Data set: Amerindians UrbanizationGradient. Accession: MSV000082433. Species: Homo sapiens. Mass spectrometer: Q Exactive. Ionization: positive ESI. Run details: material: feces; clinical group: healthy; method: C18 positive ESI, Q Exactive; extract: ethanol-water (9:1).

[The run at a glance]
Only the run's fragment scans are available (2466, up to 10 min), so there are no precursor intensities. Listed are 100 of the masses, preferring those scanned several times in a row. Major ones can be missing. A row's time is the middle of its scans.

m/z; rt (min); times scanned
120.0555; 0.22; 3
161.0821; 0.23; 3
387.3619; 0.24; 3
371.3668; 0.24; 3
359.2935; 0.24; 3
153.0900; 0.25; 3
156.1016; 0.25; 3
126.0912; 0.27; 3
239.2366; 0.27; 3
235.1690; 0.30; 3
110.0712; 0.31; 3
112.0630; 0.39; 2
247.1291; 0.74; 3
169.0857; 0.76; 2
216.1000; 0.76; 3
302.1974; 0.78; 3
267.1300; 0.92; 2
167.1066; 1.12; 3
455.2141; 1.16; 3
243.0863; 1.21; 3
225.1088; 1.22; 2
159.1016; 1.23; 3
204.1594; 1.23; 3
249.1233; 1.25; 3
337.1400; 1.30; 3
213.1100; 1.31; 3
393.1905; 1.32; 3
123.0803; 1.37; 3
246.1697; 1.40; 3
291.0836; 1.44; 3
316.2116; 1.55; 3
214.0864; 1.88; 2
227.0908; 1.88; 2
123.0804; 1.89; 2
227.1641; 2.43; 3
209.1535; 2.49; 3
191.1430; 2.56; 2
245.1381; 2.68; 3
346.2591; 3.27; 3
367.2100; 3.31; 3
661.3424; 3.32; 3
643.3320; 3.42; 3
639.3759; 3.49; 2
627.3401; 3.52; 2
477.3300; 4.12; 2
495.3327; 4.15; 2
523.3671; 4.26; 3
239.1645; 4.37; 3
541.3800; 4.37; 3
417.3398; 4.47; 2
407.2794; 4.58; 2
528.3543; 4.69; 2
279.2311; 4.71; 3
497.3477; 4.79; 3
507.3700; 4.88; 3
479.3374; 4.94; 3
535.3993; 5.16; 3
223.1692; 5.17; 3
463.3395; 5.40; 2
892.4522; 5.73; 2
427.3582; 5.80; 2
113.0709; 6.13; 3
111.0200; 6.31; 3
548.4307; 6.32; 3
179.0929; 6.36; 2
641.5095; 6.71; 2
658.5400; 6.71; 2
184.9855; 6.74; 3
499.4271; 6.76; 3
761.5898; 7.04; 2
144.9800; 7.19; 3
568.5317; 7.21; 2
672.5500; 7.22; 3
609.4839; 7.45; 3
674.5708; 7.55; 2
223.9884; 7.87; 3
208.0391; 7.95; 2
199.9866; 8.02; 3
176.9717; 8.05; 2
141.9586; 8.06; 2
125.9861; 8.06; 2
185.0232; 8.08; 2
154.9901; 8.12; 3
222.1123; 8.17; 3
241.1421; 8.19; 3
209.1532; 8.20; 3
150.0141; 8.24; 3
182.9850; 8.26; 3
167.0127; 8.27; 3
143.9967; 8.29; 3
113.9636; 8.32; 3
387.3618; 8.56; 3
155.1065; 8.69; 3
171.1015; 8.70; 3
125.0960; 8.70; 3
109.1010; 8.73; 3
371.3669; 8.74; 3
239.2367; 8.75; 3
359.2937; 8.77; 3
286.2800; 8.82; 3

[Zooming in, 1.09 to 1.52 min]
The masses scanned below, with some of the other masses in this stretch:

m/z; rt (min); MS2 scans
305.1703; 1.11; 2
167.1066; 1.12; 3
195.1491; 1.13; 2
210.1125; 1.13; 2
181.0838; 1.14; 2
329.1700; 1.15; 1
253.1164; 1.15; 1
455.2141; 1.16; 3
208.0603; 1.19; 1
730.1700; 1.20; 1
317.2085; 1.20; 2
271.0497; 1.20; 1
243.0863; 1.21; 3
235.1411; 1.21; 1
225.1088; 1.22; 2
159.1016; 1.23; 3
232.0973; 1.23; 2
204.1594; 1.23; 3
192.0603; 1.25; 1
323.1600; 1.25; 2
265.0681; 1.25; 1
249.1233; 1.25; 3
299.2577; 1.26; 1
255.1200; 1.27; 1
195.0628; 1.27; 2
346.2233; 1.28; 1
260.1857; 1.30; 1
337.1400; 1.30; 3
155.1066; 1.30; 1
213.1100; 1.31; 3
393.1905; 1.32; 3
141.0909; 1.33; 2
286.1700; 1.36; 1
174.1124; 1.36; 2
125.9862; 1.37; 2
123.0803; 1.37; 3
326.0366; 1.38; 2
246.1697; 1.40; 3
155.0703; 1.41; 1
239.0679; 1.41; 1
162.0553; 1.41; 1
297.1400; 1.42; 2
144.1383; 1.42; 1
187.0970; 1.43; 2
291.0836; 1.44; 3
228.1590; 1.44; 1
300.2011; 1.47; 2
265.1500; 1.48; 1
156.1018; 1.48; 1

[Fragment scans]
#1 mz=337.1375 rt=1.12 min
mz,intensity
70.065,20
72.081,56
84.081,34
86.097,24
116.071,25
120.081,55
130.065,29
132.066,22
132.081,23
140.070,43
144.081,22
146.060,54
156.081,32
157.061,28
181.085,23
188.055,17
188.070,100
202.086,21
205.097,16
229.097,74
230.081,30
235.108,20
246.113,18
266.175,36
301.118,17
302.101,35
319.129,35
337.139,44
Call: Ion C16H21N2O6+, likely [M+H]+ of C16H20N2O6; structure open. (p = 0.89).
Peak formulas, by exact mass:
337.139 = precursor
319.129 = C16H19N2O5+ (H2O lost)
302.101 = C16H16NO5+ (H2O + NH3 lost)
301.118 = C16H17N2O4+ (2 H2O lost)
246.113 = C14H16NO3+ (C2H5NO3 lost)
235.108 = C12H15N2O3+ (C4H6O3 lost)
230.081 = C13H12NO3+ (C3H9NO3 lost)
229.097 = C13H13N2O2+ (C3H8O4 lost)
205.097 = C11H13N2O2+ (C5H8O4 lost)
202.086 = C12H12NO2+ (C4H9NO4 lost)
188.070 = C11H10NO2+ (C5H11NO4 lost)
188.055 = C7H10NO5+ (C9H11NO lost)
181.085 = C10H13O3+ (C6H8N2O3 lost)
157.061 = C6H9N2O3+ (C10H12O3 lost)
156.081 = C11H10N+ (C5H11NO6 lost)
146.060 = C9H8NO+ (C7H13NO5 lost)
144.081 = C10H10N+ (C6H11NO6 lost)
140.070 = C7H10NO2+ (C9H11NO4 lost)
132.081 = C9H10N+
132.066 = C5H10NO3+
130.065 = C9H8N+
120.081 = C8H10N+
116.071 = C5H10NO2+
86.097 = C5H12N+
84.081 = C5H10N+
72.081 = C4H10N+
70.065 = C4H8N+

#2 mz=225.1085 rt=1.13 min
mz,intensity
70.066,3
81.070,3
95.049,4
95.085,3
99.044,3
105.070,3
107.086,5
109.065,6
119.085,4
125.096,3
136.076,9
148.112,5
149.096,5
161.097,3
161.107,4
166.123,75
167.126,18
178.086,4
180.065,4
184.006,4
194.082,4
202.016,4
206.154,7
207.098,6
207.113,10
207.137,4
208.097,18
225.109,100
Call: Ion formula probably C10H18NaO4+. This scan alone may not settle the call. Much of the strong signal is not assigned to this ion.

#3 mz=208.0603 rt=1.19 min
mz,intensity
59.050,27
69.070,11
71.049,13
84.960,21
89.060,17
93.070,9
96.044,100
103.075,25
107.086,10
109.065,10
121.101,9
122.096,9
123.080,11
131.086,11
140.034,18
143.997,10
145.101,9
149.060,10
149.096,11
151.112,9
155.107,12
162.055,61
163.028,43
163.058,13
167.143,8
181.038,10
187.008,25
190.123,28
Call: Composition C10H10NO4+; not identified further.

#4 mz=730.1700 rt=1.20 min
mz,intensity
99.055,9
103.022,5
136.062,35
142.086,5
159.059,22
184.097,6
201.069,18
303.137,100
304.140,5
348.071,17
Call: Likely 3'-dephospho-acetyl-coenzyme A, CC(=O)SCCNC(=O)CCNC(=O)C(O)C(C)(C)COP(=O)(O)OP(=O)(O)OCC1OC(n2cnc3c(N)ncnc32)C(O)C1O (C23H37N7O14P2S, [M+H]+). (p = 0.71). Class: Fatty Acyls.
Peak formulas, by exact mass:
159.059 = C6H11N2OS+
136.062 = C5H6N5+ protonated adenine
103.022 = C4H7OS+ from *CCSC(C)=O
99.055 = C4H7N2O+
Structure candidates for C23H37N7O14P2S [M+H]+, most likely first:
3'-dephospho-acetyl-coenzyme A, CC(=O)SCCNC(=O)CCNC(=O)C(O)C(C)(C)COP(=O)(O)OP(=O)(O)OCC1OC(n2cnc3c(N)ncnc32)C(O)C1O, p=0.71
none of these, p=0.29

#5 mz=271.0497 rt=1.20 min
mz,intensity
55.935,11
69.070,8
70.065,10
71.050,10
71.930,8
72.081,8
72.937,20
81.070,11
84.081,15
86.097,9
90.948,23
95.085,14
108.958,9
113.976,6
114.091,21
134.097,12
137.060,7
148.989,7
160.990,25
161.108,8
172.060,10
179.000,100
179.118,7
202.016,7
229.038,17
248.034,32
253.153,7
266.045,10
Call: Probably not a sample metabolite as such: iron adduct ion, FeC10H17NO4+. (p = 0.68)

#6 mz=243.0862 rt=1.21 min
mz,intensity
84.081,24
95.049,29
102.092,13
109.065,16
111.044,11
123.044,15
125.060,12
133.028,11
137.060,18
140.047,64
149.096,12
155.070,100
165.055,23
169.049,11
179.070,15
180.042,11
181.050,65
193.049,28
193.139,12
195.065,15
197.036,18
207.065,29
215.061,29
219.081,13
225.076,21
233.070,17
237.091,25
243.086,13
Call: Losses from the precursor: H2O to 225.076, 2 H2O to 207.065, CH2O2 + H2O to 179.070, C5H8O4 to 111.044. Small ions: 84.081 C5H10N+. Often a marker: 84.081 (lysine or pipecolate immonium); isomers are possible.

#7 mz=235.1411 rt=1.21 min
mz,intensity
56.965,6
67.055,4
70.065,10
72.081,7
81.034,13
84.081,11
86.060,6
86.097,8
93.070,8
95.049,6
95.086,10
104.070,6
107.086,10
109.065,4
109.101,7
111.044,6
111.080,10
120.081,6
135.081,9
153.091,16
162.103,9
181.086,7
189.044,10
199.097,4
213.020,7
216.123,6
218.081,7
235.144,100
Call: Ion formula probably C11H20N2NaO2+. This ion alone may not settle the call. (p = 0.64).
Peak formulas, by exact mass:
235.144 = precursor
153.091 = C9H13O2+ (C2H7N2Na lost)
135.081 = C9H11O+
120.081 = C8H10N+
111.080 = C7H11O+ (C4H9N2NaO lost)
111.044 = C6H7O2+ (C5H13N2Na lost)
109.101 = C8H13+ (C3H7N2NaO2 lost)
109.065 = C7H9O+ (C4H11N2NaO lost)
107.086 = C8H11+ (C3H9N2NaO2 lost)
104.070 = C4H10NO2+ (C7H10NNa lost)
95.086 = C7H11+ (C4H9N2NaO2 lost)
95.049 = C6H7O+ (C5H13N2NaO lost)
93.070 = C7H9+ (C4H11N2NaO2 lost)
86.097 = C5H12N+ (C6H8NNaO2 lost)
86.060 = C4H8NO+ (C7H12NNaO lost)
84.081 = C5H10N+ (C6H10NNaO2 lost)
81.034 = C5H5O+ (C6H15N2NaO lost)
72.081 = C4H10N+ (C7H10NNaO2 lost)
70.065 = C4H8N+ (C7H12NNaO2 lost)
67.055 = C5H7+ (C6H13N2NaO2 lost)

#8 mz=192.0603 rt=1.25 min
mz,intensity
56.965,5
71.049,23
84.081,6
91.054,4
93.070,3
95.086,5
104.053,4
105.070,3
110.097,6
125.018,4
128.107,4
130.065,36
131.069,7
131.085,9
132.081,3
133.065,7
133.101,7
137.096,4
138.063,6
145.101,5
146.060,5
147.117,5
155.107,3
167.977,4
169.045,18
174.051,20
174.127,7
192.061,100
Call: Losses from the precursor: H2O to 174.051. Small ions: 132.081 C9H10N+, 131.085 C10H11+, 130.065 C9H8N+, 105.070 C8H9+, 91.054 C7H7+. Often a marker: 130.065 (indole methylene); isomers are possible.

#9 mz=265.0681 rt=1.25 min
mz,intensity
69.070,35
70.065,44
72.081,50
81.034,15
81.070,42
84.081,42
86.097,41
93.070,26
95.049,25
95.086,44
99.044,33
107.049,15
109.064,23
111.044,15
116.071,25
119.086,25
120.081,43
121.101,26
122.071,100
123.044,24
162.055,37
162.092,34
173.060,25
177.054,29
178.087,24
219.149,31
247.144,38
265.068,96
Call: Small ions: 116.071 C5H10NO2+, 95.086 C7H11+, 93.070 C7H9+, 86.097 C5H12N+, 84.081 C5H10N+, 81.070 C6H9+, 81.034 C5H5O+, 72.081 C4H10N+, 70.065 C4H8N+, 69.070 C5H9+. Often a marker: 86.097 (leucine or isoleucine immonium), 84.081 (lysine or pipecolate immonium), 70.065 (proline immonium); isomers are possible.

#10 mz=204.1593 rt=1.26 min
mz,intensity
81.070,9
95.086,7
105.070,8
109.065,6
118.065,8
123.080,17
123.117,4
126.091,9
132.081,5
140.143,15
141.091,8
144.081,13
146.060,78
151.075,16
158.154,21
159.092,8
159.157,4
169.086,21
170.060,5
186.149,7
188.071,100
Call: Composition C10H22NO3+; not identified further. This scan alone may not settle the call. Much of the strong signal is not assigned to this ion.

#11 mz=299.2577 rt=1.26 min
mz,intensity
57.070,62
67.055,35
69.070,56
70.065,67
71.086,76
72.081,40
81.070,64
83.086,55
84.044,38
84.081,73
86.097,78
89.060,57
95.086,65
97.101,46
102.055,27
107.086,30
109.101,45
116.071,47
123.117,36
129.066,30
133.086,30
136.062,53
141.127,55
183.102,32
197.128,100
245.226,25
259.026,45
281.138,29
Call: Losses from the precursor: 3 H2O to 245.226. Small ions: 123.117 C9H15+, 109.101 C8H13+, 97.101 C7H13+, 95.086 C7H11+, 89.060 C4H9O2+, 86.097 C5H12N+, 84.081 C5H10N+, 84.044 C4H6NO+, 83.086 C6H11+, 81.070 C6H9+, 72.081 C4H10N+, 71.086 C5H11+, 70.065 C4H8N+, 69.070 C5H9+, 67.055 C5H7+, 57.070 C4H9+. Often a marker: 89.060 (polyethylene glycol unit), 86.097 (leucine or isoleucine immonium), 84.081 (lysine or pipecolate immonium); isomers are possible.

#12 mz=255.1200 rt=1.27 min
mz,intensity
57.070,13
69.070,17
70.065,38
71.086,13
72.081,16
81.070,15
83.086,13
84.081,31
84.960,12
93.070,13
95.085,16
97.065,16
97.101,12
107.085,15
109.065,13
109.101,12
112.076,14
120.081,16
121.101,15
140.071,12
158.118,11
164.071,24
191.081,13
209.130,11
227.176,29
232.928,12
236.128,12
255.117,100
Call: Small ions: 120.081 C8H10N+, 109.101 C8H13+, 97.101 C7H13+, 95.085 C7H11+, 93.070 C7H9+, 84.081 C5H10N+, 83.086 C6H11+, 81.070 C6H9+, 72.081 C4H10N+, 71.086 C5H11+, 70.065 C4H8N+, 69.070 C5H9+, 57.070 C4H9+. Often a marker: 120.081 (phenylalanine immonium), 84.081 (lysine or pipecolate immonium), 70.065 (proline immonium); isomers are possible.

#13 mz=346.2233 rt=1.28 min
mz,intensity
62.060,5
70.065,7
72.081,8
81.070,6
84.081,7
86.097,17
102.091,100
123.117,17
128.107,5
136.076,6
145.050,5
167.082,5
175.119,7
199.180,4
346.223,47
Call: Ion C17H32NO6+, likely [M+H]+ of C17H31NO6; structure open. (p = 0.95).
Peak formulas, by exact mass:
346.223 = precursor
145.050 = C6H9O4+
136.076 = C8H10NO+
128.107 = C7H14NO+
123.117 = C9H15+
102.091 = C5H12NO+
86.097 = C5H12N+
84.081 = C5H10N+
81.070 = C6H9+
72.081 = C4H10N+
70.065 = C4H8N+
62.060 = C2H8NO+
Structure candidates for C17H31NO6 [M+H]+, most likely first:
CC1(C)CC(OC(=O)CCC(=O)OCCO)CC(C)(C)N1CCO (in silico), p=0.16
CC1(C)CC(OCCOC(=O)CCC(=O)O)CC(C)(C)N1CCO (in silico), p=0.05
none of these, p=0.79

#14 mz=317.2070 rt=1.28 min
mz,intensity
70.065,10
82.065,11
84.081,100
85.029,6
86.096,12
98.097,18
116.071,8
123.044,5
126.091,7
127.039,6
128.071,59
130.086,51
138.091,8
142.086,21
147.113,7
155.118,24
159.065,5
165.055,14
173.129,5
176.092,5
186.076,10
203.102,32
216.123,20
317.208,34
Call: Ion C15H29N2O5+, likely [M+H]+ of C15H28N2O5; structure open. (p = 0.74). Class: Carboxylic acids and derivatives.
Peak formulas, by exact mass:
317.208 = precursor
216.123 = C10H18NO4+ (C5H11NO lost)
203.102 = C8H15N2O4+ (C7H14O lost)
186.076 = C8H12NO4+ (C7H17NO lost)
176.092 = C7H14NO4+ (C8H15NO lost)
173.129 = C8H17N2O2+ (C7H12O3 lost)
165.055 = C9H9O3+
159.065 = C7H11O4+ (C8H18N2O lost)
155.118 = C8H15N2O+ (C7H14O4 lost)
147.113 = C6H15N2O2+ (C9H14O3 lost)
142.086 = C7H12NO2+ (C8H17NO3 lost)
138.091 = C8H12NO+ (C7H17NO4 lost)
130.086 = C6H12NO2+ (C9H17NO3 lost)
128.071 = C6H10NO2+ (C9H19NO3 lost)
127.039 = C6H7O3+ (C9H22N2O2 lost)
126.091 = C7H12NO+ (C8H17NO4 lost)
123.044 = C7H7O2+
116.071 = C5H10NO2+
98.097 = C6H12N+
86.096 = C5H12N+
85.029 = C4H5O2+
84.081 = C5H10N+
82.065 = C5H8N+
70.065 = C4H8N+

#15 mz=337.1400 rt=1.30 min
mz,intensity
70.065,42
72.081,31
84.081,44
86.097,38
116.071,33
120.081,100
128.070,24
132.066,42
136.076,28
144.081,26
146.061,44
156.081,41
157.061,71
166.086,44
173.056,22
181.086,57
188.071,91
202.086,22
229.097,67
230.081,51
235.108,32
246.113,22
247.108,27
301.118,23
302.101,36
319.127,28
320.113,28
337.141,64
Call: Ion formula probably C16H21N2O6+. (p = 0.53).
Peak formulas, by exact mass:
337.141 = precursor
320.113 = C16H18NO6+ (NH3 lost)
319.127 = C16H19N2O5+ (H2O lost)
302.101 = C16H16NO5+ (H2O + NH3 lost)
301.118 = C16H17N2O4+ (2 H2O lost)
247.108 = C13H15N2O3+ (C3H6O3 lost)
246.113 = C14H16NO3+ (C2H5NO3 lost)
235.108 = C12H15N2O3+ (C4H6O3 lost)
230.081 = C13H12NO3+ (C3H9NO3 lost)
229.097 = C13H13N2O2+ (C3H8O4 lost)
202.086 = C12H12NO2+ (C4H9NO4 lost)
188.071 = C11H10NO2+ (C5H11NO4 lost)
181.086 = C10H13O3+ (C6H8N2O3 lost)
173.056 = C6H9N2O4+ (C10H12O2 lost)
166.086 = C9H12NO2+ (C7H9NO4 lost)
157.061 = C6H9N2O3+ (C10H12O3 lost)
156.081 = C11H10N+ (C5H11NO6 lost)
146.061 = C9H8NO+ (C7H13NO5 lost)
144.081 = C10H10N+ (C6H11NO6 lost)
136.076 = C8H10NO+
132.066 = C5H10NO3+
128.070 = C6H10NO2+
120.081 = C8H10N+
116.071 = C5H10NO2+
86.097 = C5H12N+
84.081 = C5H10N+
72.081 = C4H10N+
70.065 = C4H8N+

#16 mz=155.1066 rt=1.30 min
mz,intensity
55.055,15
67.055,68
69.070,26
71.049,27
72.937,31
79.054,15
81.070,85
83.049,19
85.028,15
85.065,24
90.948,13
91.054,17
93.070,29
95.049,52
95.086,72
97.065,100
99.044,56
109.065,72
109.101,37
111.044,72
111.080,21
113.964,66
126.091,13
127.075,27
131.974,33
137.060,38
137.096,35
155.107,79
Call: Composition C9H15O2+; not identified further. Possibly formed in the source. (p = 1.00).
Peak formulas, by exact mass:
155.107 = precursor
137.096 = C9H13O+ (H2O lost)
127.075 = C7H11O2+ (C2H4 lost)
111.080 = C7H11O+ (C2H4O lost)
111.044 = C6H7O2+ (C3H8 lost)
109.101 = C8H13+ (CH2O2 lost)
109.065 = C7H9O+ (C2H6O lost)
99.044 = C5H7O2+ (C4H8 lost)
97.065 = C6H9O+ (C3H6O lost)
95.086 = C7H11+ (C2H4O2 lost)
95.049 = C6H7O+ (C3H8O lost)
93.070 = C7H9+ (C2H6O2 lost)
91.054 = C7H7+
85.065 = C5H9O+ (C4H6O lost)
85.028 = C4H5O2+ (C5H10 lost)
83.049 = C5H7O+ (C4H8O lost)
81.070 = C6H9+ (C3H6O2 lost)
79.054 = C6H7+ (C3H8O2 lost)
71.049 = C4H7O+ (C5H8O lost)
69.070 = C5H9+ (C4H6O2 lost)
67.055 = C5H7+ (C4H8O2 lost)
55.055 = C4H7+ (C5H8O2 lost)

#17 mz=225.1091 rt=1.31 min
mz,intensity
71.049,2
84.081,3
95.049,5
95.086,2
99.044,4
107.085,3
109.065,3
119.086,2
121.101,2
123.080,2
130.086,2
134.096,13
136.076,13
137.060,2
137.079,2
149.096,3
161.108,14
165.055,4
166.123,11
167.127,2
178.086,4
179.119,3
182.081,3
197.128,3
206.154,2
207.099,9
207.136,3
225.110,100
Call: Losses from the precursor: H2O to 207.099. Small ions: 134.096 C9H12N+, 95.086 C7H11+.

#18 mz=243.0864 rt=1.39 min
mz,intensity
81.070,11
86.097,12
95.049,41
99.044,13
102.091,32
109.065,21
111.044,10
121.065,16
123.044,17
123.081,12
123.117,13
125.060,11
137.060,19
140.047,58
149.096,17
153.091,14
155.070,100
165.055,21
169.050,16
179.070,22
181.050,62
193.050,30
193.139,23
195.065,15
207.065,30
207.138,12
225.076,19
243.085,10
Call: Losses from the precursor: H2O to 225.076, 2 H2O to 207.065, CH2O2 + H2O to 179.070. Small ions: 81.070 C6H9+.

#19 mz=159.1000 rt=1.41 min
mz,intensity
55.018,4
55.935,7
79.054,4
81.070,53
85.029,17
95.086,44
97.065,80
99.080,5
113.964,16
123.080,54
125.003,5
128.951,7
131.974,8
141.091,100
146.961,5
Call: Ion C8H15O3+, likely [M+H]+ of C8H14O3; structure open. (p = 0.99).
Peak formulas, by exact mass:
141.091 = C8H13O2+ (H2O lost)
123.080 = C8H11O+ (2 H2O lost)
99.080 = C6H11O+ (C2H4O2 lost)
97.065 = C6H9O+ (C2H6O2 lost)
95.086 = C7H11+ (CH2O2 + H2O lost)
85.029 = C4H5O2+ (C4H10O lost)
81.070 = C6H9+ (C2H6O3 lost)
79.054 = C6H7+
55.018 = C3H3O+ (C5H12O2 lost)

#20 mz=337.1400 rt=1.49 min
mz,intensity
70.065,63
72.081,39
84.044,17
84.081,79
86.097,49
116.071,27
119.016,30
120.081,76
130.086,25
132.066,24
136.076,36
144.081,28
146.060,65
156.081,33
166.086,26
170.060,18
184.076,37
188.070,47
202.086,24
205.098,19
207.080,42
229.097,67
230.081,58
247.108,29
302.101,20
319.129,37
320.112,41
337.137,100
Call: Losses from the precursor: H2O to 319.129, C5H8O4 to 205.098. Tentative formulas, best first: C16H21N2O6+ 0.78. The first would be C16H20N2O6 as [M+H]+. Under C16H21N2O6+: fragment formulas: 320.112 C16H18NO6+, 319.129 C16H19N2O5+, 302.101 C16H16NO5+, 247.108 C13H15N2O3+, 230.081 C13H12NO3+, 229.097 C13H13N2O2+, 207.080 C15H11O+, 205.098 C11H13N2O2+, 202.086 C12H12NO2+, 188.070 C11H10NO2+, 184.076 C12H10NO+, 170.060 C11H8NO+, 166.086 C9H12NO2+, 156.081 C11H10N+, 146.060 C9H8NO+, 144.081 C10H10N+, 136.076 C8H10NO+, 132.066 C5H10NO3+, 130.086 C6H12NO2+, 120.081 C8H10N+, 116.071 C5H10NO2+, 86.097 C5H12N+, 84.081 C5H10N+, 84.044 C4H6NO+, 72.081 C4H10N+, 70.065 C4H8N+.

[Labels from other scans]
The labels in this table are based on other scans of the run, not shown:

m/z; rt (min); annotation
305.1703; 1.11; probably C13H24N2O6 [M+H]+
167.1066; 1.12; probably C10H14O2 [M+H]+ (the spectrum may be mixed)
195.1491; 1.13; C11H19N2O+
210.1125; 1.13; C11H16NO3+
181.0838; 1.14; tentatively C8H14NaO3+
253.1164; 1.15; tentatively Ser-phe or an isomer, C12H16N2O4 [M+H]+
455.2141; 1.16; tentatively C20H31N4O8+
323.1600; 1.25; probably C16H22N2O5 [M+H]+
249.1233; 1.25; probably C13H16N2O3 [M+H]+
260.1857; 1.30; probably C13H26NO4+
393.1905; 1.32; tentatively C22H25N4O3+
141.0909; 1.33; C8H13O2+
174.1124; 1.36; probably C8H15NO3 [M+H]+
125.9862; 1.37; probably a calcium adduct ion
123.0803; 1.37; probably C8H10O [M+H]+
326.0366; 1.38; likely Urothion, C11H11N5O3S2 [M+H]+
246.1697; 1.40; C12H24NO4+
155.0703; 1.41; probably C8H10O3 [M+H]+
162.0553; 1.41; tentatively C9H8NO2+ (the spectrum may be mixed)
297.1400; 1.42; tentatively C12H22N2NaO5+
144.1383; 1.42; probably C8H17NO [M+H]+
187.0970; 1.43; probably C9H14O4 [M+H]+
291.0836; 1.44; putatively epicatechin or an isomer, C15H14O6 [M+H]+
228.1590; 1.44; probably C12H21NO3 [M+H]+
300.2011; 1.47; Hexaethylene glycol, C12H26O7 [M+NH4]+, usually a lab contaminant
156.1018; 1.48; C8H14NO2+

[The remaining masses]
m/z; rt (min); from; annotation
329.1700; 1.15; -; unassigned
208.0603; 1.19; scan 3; probably C10H10NO4+
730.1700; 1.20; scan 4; likely 3'-dephospho-acetyl-coenzyme A, C23H37N7O14P2S [M+H]+
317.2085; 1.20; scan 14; probably C15H28N2O5 [M+H]+
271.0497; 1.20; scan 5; probably an iron adduct ion
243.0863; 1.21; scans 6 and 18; unassigned
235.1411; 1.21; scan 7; tentatively C11H20N2NaO2+
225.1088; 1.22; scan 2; tentatively C10H18NaO4+ (the spectrum may be mixed)
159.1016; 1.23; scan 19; probably C8H14O3 [M+H]+
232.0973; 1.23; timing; probably [M+H-NH3]+ of the molecule that gives 249.1233 (C13H16N2O3)
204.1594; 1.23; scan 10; probably C10H22NO3+ (the spectrum may be mixed)
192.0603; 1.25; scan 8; unassigned
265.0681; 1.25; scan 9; unassigned
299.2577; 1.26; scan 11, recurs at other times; unassigned (perhaps background, or a peak's tail)
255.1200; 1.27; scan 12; unassigned
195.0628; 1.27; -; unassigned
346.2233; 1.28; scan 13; probably C17H31NO6 [M+H]+
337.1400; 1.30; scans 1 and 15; probably C16H20N2O6 [M+H]+
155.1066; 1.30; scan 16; C9H15O2+
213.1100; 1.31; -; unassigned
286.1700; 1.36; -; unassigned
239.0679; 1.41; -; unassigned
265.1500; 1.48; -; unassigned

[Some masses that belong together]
- At 1.25 min, 2 masses probably come from one molecule, C13H16N2O3: 249.1233 [M+H]+ and 232.0973 [M+H-NH3]+.